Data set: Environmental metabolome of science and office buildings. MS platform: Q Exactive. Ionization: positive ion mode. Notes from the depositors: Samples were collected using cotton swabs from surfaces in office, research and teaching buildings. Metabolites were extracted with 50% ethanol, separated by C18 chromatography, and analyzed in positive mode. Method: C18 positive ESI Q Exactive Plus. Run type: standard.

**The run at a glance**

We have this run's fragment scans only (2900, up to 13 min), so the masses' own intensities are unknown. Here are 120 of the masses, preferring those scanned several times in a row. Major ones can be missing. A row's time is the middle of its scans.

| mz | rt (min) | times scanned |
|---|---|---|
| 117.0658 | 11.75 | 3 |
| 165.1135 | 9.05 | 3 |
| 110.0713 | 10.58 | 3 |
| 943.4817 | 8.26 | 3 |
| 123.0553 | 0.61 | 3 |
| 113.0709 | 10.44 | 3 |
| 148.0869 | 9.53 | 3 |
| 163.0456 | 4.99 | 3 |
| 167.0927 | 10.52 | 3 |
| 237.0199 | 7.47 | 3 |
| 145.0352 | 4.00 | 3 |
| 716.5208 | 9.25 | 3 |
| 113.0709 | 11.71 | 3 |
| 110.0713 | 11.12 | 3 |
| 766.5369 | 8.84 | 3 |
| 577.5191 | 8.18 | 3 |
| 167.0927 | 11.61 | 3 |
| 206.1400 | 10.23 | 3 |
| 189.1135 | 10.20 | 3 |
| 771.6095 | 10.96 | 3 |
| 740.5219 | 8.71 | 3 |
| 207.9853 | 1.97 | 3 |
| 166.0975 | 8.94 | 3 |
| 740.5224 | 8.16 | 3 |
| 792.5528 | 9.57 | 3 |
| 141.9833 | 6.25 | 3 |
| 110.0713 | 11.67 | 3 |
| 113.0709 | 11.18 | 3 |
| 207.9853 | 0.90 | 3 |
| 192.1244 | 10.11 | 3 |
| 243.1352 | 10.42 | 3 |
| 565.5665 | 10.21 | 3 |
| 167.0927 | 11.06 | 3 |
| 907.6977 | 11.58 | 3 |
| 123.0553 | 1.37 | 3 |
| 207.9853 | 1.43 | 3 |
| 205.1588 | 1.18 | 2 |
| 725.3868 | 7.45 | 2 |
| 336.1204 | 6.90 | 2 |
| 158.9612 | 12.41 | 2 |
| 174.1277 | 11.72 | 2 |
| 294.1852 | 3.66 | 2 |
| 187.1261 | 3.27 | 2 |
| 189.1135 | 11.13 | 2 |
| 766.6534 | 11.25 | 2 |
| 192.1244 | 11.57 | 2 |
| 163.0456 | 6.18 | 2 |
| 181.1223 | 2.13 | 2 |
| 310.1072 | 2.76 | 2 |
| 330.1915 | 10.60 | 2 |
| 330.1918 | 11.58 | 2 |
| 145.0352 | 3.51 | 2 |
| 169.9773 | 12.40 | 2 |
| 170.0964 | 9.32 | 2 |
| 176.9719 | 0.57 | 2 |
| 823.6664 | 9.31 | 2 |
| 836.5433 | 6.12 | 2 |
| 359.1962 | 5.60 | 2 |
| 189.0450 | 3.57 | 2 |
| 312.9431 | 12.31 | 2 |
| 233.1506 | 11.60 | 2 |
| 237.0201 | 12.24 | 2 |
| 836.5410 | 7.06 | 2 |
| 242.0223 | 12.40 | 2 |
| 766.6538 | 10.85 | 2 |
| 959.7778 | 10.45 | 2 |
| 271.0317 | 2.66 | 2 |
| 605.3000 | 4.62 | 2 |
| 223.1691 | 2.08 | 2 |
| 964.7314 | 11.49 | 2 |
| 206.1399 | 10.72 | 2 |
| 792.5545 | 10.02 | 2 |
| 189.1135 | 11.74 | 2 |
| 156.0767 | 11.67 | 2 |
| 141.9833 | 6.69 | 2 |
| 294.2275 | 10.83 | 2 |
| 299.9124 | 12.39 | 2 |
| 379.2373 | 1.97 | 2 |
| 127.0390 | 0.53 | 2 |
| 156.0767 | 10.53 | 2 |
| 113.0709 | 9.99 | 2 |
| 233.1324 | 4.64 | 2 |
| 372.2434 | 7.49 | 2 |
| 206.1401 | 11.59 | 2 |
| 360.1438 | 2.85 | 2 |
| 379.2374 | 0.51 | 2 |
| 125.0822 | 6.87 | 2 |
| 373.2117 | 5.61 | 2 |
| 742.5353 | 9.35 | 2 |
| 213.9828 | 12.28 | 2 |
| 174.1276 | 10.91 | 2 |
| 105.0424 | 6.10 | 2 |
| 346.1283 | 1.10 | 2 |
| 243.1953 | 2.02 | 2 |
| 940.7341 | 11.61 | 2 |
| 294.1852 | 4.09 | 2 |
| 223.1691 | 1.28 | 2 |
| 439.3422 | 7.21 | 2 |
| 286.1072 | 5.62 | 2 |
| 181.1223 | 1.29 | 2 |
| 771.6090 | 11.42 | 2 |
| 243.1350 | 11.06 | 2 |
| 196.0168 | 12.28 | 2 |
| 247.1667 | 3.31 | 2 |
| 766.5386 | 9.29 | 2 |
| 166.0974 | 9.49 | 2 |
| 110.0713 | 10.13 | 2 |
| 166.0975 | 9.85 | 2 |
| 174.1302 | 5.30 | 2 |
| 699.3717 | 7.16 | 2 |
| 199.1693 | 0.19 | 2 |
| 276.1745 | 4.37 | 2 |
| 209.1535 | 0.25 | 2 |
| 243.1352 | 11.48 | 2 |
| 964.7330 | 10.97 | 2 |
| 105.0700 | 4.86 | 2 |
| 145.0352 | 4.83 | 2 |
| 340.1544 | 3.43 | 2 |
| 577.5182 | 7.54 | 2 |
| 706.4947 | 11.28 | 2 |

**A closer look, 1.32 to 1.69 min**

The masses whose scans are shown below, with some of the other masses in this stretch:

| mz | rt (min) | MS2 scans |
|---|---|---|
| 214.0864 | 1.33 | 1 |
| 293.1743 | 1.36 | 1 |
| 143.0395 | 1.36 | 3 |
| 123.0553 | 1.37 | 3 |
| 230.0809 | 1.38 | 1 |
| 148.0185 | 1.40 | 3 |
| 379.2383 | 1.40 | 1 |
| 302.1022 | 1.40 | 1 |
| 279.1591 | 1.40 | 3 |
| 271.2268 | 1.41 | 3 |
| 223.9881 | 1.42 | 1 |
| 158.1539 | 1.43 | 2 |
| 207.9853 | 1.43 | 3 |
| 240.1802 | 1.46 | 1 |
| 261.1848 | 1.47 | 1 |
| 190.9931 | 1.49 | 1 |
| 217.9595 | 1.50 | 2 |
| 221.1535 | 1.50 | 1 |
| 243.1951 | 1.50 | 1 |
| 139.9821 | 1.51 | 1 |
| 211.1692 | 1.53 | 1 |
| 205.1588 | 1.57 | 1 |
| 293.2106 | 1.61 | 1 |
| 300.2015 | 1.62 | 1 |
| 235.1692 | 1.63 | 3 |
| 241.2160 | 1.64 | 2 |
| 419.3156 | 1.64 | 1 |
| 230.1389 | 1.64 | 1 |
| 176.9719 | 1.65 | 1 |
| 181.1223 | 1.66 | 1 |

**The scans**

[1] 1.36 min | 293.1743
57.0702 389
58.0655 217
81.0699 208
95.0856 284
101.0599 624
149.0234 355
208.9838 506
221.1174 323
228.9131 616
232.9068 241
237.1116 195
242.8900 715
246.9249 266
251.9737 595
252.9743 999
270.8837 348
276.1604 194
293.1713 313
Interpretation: Best ion formula, uncertain: C17H25O4+.

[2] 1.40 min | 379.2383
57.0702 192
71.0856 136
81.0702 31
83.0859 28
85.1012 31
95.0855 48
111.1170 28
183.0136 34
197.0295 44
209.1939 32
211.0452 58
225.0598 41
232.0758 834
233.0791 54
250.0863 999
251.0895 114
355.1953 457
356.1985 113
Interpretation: [M+NH4]+ of C24H27NO2; best candidate, uncertain: Octocrylene, CCCCC(CC)COC(=O)C(C#N)=C(c1ccccc1)c1ccccc1. Much of the strong signal is not assigned to this ion.

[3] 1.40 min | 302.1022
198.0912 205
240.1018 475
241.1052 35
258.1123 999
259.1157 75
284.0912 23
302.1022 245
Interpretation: Formula only (level 4): C16H15NO5, [M+H]+.
Fragment ions: 302.1022: C16H16NO5+ (precursor); 258.1123: C15H16NO3+ loss of CO2; 240.1018: C15H14NO2+ loss of CH2O3; 198.0912: C13H12NO+

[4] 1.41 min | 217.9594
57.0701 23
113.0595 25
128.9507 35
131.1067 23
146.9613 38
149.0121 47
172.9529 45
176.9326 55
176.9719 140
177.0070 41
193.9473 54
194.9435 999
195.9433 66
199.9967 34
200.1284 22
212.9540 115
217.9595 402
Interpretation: Reads as inorganic or metal-containing ion. Estimated probability 0.80.

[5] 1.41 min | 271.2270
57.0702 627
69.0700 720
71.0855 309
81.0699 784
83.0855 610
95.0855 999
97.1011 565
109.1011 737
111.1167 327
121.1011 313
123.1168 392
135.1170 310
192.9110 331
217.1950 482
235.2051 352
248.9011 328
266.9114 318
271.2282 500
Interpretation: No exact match. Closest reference: 8-hydroxy-8-(3-octyloxiran-2-yl)octanoic acid, CCCCCCCCC1OC1C(O)CCCCCCC(=O)O ([M+H]+ 315.2530), shifted by -44.0262 (-C2H4O). Likely C16H30O3, observed as [M+H]+. Treat the relationship as a lead only.
Fragment ions: 271.2282: C16H31O3+ (precursor); 235.2051: C16H27O+ loss of 2 H2O; 217.1950: C16H25+ loss of 3 H2O; 135.1170: C10H15+; 123.1168: C9H15+; 121.1011: C9H13+; 111.1167: C8H15+; 109.1011: C8H13+; 97.1011: C7H13+; 95.0855: C7H11+; 83.0855: C6H11+; 81.0699: C6H9+; 71.0855: C5H11+; 69.0700: C5H9+; 57.0702: C4H9+

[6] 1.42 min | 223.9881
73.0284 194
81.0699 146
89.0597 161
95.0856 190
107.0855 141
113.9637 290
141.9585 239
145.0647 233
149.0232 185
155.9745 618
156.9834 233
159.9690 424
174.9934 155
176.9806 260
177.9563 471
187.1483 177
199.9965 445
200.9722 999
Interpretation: Reads as inorganic or metal-containing ion. Estimated probability 0.80.

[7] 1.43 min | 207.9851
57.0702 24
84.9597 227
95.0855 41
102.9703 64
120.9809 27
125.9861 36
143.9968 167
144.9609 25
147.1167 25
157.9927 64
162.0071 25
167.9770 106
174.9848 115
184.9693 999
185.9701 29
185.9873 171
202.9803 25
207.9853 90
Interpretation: Likely calcium adduct ion: CaC6H6N3OS+. Estimated probability 0.61.

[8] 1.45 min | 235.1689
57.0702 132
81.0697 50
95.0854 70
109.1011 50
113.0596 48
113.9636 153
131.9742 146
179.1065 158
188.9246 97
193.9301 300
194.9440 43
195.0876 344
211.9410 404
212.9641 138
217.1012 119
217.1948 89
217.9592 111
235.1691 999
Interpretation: C15H23O2+; most likely C15H22O2 as [M+H]+. No structure assigned. Much of the strong signal is not assigned to this ion.

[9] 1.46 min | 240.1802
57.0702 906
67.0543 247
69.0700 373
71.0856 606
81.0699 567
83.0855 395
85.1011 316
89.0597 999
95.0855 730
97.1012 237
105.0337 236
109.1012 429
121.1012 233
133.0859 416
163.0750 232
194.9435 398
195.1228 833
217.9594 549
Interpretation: C10H26NO5+; most likely C10H22O5 as [M+NH4]+. No structure assigned. This scan alone may not settle the call. Estimated probability 0.90.
Fragment ions: 195.1228: C8H19O5+ loss of C2H7N; 121.1012: C9H13+; 109.1012: C8H13+; 97.1012: C7H13+; 95.0855: C7H11+; 89.0597: C4H9O2+; 85.1011: C6H13+; 83.0855: C6H11+; 81.0699: C6H9+; 71.0856: C5H11+; 69.0700: C5H9+; 67.0543: C5H7+; 57.0702: C4H9+

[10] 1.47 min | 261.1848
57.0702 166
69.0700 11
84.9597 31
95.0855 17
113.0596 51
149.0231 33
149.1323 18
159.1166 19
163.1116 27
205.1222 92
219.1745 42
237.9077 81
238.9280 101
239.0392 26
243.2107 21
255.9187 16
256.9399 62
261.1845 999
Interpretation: C17H25O2+; most likely C17H24O2 as [M+H]+. No structure assigned. This scan alone may not settle the call. Estimated probability 0.75.
Fragment ions: 261.1845: C17H25O2+ (precursor); 219.1745: C15H23O+ loss of C2H2O; 205.1222: C13H17O2+ loss of C4H8; 163.1116: C11H15O+ loss of C6H10O; 159.1166: C12H15+; 149.1323: C11H17+; 113.0596: C6H9O2+; 95.0855: C7H11+; 69.0700: C5H9+; 57.0702: C4H9+

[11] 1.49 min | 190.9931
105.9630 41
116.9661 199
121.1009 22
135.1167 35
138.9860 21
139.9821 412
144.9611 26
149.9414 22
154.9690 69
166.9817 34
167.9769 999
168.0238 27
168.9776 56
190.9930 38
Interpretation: Reads as inorganic or metal-containing ion. Estimated probability 0.80.

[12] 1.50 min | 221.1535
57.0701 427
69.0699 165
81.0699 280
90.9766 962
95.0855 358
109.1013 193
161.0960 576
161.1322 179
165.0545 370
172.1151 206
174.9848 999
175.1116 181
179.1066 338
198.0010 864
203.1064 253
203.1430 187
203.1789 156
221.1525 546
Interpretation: C14H21O2+; most likely C14H20O2 as [M+H]+. No structure assigned. Estimated probability 0.75.
Ranked candidates for C14H20O2 [M+H]+: 2,6-Di-tert-butyl-1,4-benzoquinone, CC(C)(C)C1=CC(=O)C=C(C(C)(C)C)C1=O, p=4%; (4-methyl-8-methylidene-2-adamantyl) acetate, C=C1C2CC3CC1C(OC(C)=O)C(C2)C3C, p=4%; 2-[3]-ladderane ethanoic acid, O=C(O)CC1CCC2C(C1)C1C3CCC3C21, p=4%; something else, p=88%
Fragment ions: 221.1525: C14H21O2+ (precursor); 203.1430: C14H19O+ loss of H2O; 179.1066: C11H15O2+ loss of C3H6; 175.1116: C12H15O+ loss of C2H6O; 161.1322: C12H17+ loss of C2H4O2; 161.0960: C11H13O+ loss of C3H8O; 109.1013: C8H13+; 95.0855: C7H11+; 81.0699: C6H9+; 69.0699: C5H9+; 57.0701: C4H9+

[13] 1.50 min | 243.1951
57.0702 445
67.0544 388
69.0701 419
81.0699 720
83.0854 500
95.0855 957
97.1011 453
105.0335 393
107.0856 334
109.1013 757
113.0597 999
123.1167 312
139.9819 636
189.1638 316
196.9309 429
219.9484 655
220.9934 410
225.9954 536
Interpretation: C14H27O3+; most likely C14H26O3 as [M+H]+. No structure assigned. Estimated probability 0.85.
Fragment ions: 189.1638: C14H21+ loss of 3 H2O; 123.1167: C9H15+; 113.0597: C6H9O2+; 109.1013: C8H13+; 107.0856: C8H11+; 97.1011: C7H13+; 95.0855: C7H11+; 83.0854: C6H11+; 81.0699: C6H9+; 69.0701: C5H9+; 67.0544: C5H7+; 57.0702: C4H9+

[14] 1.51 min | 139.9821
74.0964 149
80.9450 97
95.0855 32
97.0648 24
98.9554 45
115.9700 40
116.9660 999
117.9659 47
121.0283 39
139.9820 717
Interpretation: Reads as inorganic or metal-containing ion. This scan alone may not settle the call. Estimated probability 0.78.

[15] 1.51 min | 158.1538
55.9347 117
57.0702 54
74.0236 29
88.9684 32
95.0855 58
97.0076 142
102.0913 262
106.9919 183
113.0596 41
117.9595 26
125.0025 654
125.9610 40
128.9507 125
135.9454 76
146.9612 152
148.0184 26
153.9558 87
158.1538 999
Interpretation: Best ion formula, uncertain: C9H20NO+.

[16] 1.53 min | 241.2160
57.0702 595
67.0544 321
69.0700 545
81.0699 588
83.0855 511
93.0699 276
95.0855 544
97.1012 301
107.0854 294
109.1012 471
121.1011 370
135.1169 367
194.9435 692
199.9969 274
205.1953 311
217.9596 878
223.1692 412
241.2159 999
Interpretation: Ion formula C15H29O2+; adduct and structure open. Estimated probability 0.99.
Fragment ions: 241.2159: C15H29O2+ (precursor); 205.1953: C15H25+ loss of 2 H2O; 121.1011: C9H13+; 109.1012: C8H13+; 107.0854: C8H11+; 97.1012: C7H13+; 95.0855: C7H11+; 93.0699: C7H9+; 83.0855: C6H11+; 81.0699: C6H9+; 69.0700: C5H9+; 67.0544: C5H7+; 57.0702: C4H9+

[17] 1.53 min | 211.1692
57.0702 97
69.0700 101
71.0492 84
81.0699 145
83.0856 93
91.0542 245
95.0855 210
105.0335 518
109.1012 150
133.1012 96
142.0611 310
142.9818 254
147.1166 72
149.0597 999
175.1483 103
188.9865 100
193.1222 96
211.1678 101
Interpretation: C13H23O2+; most likely C13H22O2 as [M+H]+. No structure assigned.

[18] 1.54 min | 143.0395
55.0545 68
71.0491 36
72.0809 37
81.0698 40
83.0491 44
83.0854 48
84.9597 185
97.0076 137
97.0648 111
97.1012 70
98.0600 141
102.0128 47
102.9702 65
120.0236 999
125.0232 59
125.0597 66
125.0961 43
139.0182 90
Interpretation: Low-mass fragments fit 98.0600 C5H8NO+, 97.0648 C6H9O+. No formula scored well. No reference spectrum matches.

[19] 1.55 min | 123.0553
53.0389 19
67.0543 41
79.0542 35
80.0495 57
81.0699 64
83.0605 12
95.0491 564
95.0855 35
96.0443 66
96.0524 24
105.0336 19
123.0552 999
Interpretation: Ion formula C6H7N2O+; adduct and structure open.

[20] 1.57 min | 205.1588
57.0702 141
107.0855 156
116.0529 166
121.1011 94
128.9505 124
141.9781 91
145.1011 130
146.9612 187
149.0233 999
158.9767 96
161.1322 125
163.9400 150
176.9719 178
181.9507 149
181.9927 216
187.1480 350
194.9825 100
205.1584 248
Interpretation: Best ion formula, uncertain: C14H21O+. Much of the strong signal is not assigned to this ion.

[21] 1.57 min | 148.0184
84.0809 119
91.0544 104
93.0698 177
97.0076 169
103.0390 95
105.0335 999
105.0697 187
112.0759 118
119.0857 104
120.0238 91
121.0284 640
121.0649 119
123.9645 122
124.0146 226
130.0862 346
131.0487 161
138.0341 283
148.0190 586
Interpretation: Low-mass fragments fit 103.0390 C4H7O3+. No formula scored well. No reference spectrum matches.

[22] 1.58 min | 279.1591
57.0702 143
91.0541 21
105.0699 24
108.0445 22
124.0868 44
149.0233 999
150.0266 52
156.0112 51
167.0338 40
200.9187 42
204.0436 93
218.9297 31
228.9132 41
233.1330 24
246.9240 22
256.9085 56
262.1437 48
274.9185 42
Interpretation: C16H23O4+; most likely C16H22O4 as [M+H]+. No structure assigned. Estimated probability 0.94. Likely class: Benzene and substituted derivatives.
Fragment ions: 149.0233: C8H5O3+; 57.0702: C4H9+

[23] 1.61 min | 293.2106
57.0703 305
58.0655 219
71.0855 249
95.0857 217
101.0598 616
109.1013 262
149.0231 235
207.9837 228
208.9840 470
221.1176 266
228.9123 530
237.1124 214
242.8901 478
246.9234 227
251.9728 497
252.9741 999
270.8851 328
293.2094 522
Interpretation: Low-mass fragments fit 109.1013 C8H13+, 101.0598 C5H9O2+, 95.0857 C7H11+, 71.0855 C5H11+, 58.0655 C3H8N+, 57.0703 C4H9+. No formula scored well. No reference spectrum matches.

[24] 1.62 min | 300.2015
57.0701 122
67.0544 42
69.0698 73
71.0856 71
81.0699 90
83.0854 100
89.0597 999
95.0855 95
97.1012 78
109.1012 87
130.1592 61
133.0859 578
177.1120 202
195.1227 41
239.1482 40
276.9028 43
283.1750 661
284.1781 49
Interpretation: Likely Hexaethylene glycol, OCCOCCOCCOCCOCCOCCO (C12H26O7, [M+NH4]+). Estimated probability 0.87. Likely class: Organooxygen compounds.
Ranked candidates for C12H26O7 [M+NH4]+: Hexaethylene glycol, OCCOCCOCCOCCOCCOCCO, p=87%; something else, p=13%
Fragment ions: 283.1750: C12H27O7+ loss of NH3; 195.1227: C8H19O5+ (piece *OCCOCCOCCOCCO); 133.0859: C6H13O3+ (piece *CCOCCOCCO); 109.1012: C8H13+; 97.1012: C7H13+; 95.0855: C7H11+; 89.0597: C4H9O2+ (piece *CCOCCO); 83.0854: C6H11+; 81.0699: C6H9+; 71.0856: C5H11+; 69.0698: C5H9+; 67.0544: C5H7+; 57.0701: C4H9+

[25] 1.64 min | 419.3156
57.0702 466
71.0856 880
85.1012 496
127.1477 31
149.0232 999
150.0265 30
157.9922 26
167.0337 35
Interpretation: C26H43O4+; most likely C26H42O4 as [M+H]+. No structure assigned. Estimated probability 0.99. Likely class: Benzene and substituted derivatives.
Fragment ions: 149.0232: C8H5O3+; 85.1012: C6H13+; 71.0856: C5H11+; 57.0702: C4H9+

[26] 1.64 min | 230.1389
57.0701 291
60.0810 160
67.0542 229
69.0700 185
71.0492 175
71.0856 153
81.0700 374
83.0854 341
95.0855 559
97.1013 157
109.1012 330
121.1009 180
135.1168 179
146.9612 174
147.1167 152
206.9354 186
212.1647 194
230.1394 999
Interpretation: Best ion formula, uncertain: C11H20NO4+. Estimated probability 0.69.
Fragment ions: 230.1394: C11H20NO4+ (precursor); 135.1168: C10H15+ loss of CH5NO4; 121.1009: C9H13+; 109.1012: C8H13+; 97.1013: C7H13+; 95.0855: C7H11+; 83.0854: C6H11+; 81.0700: C6H9+; 71.0856: C5H11+; 71.0492: C4H7O+; 69.0700: C5H9+; 67.0542: C5H7+; 57.0701: C4H9+

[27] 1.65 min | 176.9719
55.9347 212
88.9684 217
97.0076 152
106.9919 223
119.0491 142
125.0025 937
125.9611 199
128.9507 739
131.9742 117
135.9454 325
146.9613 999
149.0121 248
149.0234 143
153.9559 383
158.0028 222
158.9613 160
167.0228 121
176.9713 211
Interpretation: Reads as inorganic or metal-containing ion. Estimated probability 0.80.

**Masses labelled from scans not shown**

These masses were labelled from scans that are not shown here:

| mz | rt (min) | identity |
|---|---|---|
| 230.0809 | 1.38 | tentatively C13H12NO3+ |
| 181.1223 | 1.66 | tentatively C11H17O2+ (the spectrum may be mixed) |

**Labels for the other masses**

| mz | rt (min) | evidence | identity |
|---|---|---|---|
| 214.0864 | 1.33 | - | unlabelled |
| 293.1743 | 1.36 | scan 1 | tentatively C17H25O4+ |
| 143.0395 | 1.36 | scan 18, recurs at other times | unlabelled (perhaps background, or a peak's tail) |
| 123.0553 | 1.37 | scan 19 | probably C6H7N2O+ |
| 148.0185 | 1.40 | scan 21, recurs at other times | unlabelled (perhaps background, or a peak's tail) |
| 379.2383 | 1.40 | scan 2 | tentatively Octocrylene, C24H27NO2 [M+NH4]+ (the spectrum may be mixed), usually a lab contaminant |
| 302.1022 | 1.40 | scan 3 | probably C16H15NO5 [M+H]+ |
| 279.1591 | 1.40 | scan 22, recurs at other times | probably C16H22O4 [M+H]+ (perhaps background, or a peak's tail) |
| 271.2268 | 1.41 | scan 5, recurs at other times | probably C16H30O3 [M+H]+ (perhaps background, or a peak's tail) |
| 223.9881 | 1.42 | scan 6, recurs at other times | probably an inorganic or metal-containing ion (perhaps background, or a peak's tail) |
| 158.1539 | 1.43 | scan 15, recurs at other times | tentatively C9H20NO+ (perhaps background, or a peak's tail) |
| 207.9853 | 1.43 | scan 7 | probably a calcium adduct ion |
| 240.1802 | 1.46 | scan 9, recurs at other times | probably C10H22O5 [M+NH4]+ (perhaps background, or a peak's tail) |
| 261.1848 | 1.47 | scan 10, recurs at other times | probably C17H24O2 [M+H]+ (perhaps background, or a peak's tail) |
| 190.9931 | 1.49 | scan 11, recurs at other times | probably an inorganic or metal-containing ion (perhaps background, or a peak's tail) |
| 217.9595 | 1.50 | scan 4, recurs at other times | probably an inorganic or metal-containing ion (perhaps background, or a peak's tail) |
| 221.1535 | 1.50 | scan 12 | probably C14H20O2 [M+H]+ |
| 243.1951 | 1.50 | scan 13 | probably C14H26O3 [M+H]+ |
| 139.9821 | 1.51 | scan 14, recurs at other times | probably an inorganic or metal-containing ion (perhaps background, or a peak's tail) |
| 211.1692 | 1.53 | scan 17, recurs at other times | probably C13H22O2 [M+H]+ (perhaps background, or a peak's tail) |
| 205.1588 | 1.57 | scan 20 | tentatively C14H21O+ (the spectrum may be mixed) |
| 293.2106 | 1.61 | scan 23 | unlabelled |
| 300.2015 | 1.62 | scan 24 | likely Hexaethylene glycol, C12H26O7 [M+NH4]+, usually a lab contaminant |
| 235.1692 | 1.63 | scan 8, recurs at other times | probably C15H22O2 [M+H]+ (the spectrum may be mixed) (perhaps background, or a peak's tail) |
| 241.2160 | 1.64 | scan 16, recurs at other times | C15H29O2+ (perhaps background, or a peak's tail) |
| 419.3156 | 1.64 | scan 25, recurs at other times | probably C26H42O4 [M+H]+ (perhaps background, or a peak's tail) |
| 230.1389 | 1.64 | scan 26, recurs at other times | tentatively C11H20NO4+ (perhaps background, or a peak's tail) |
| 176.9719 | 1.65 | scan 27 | probably an inorganic or metal-containing ion |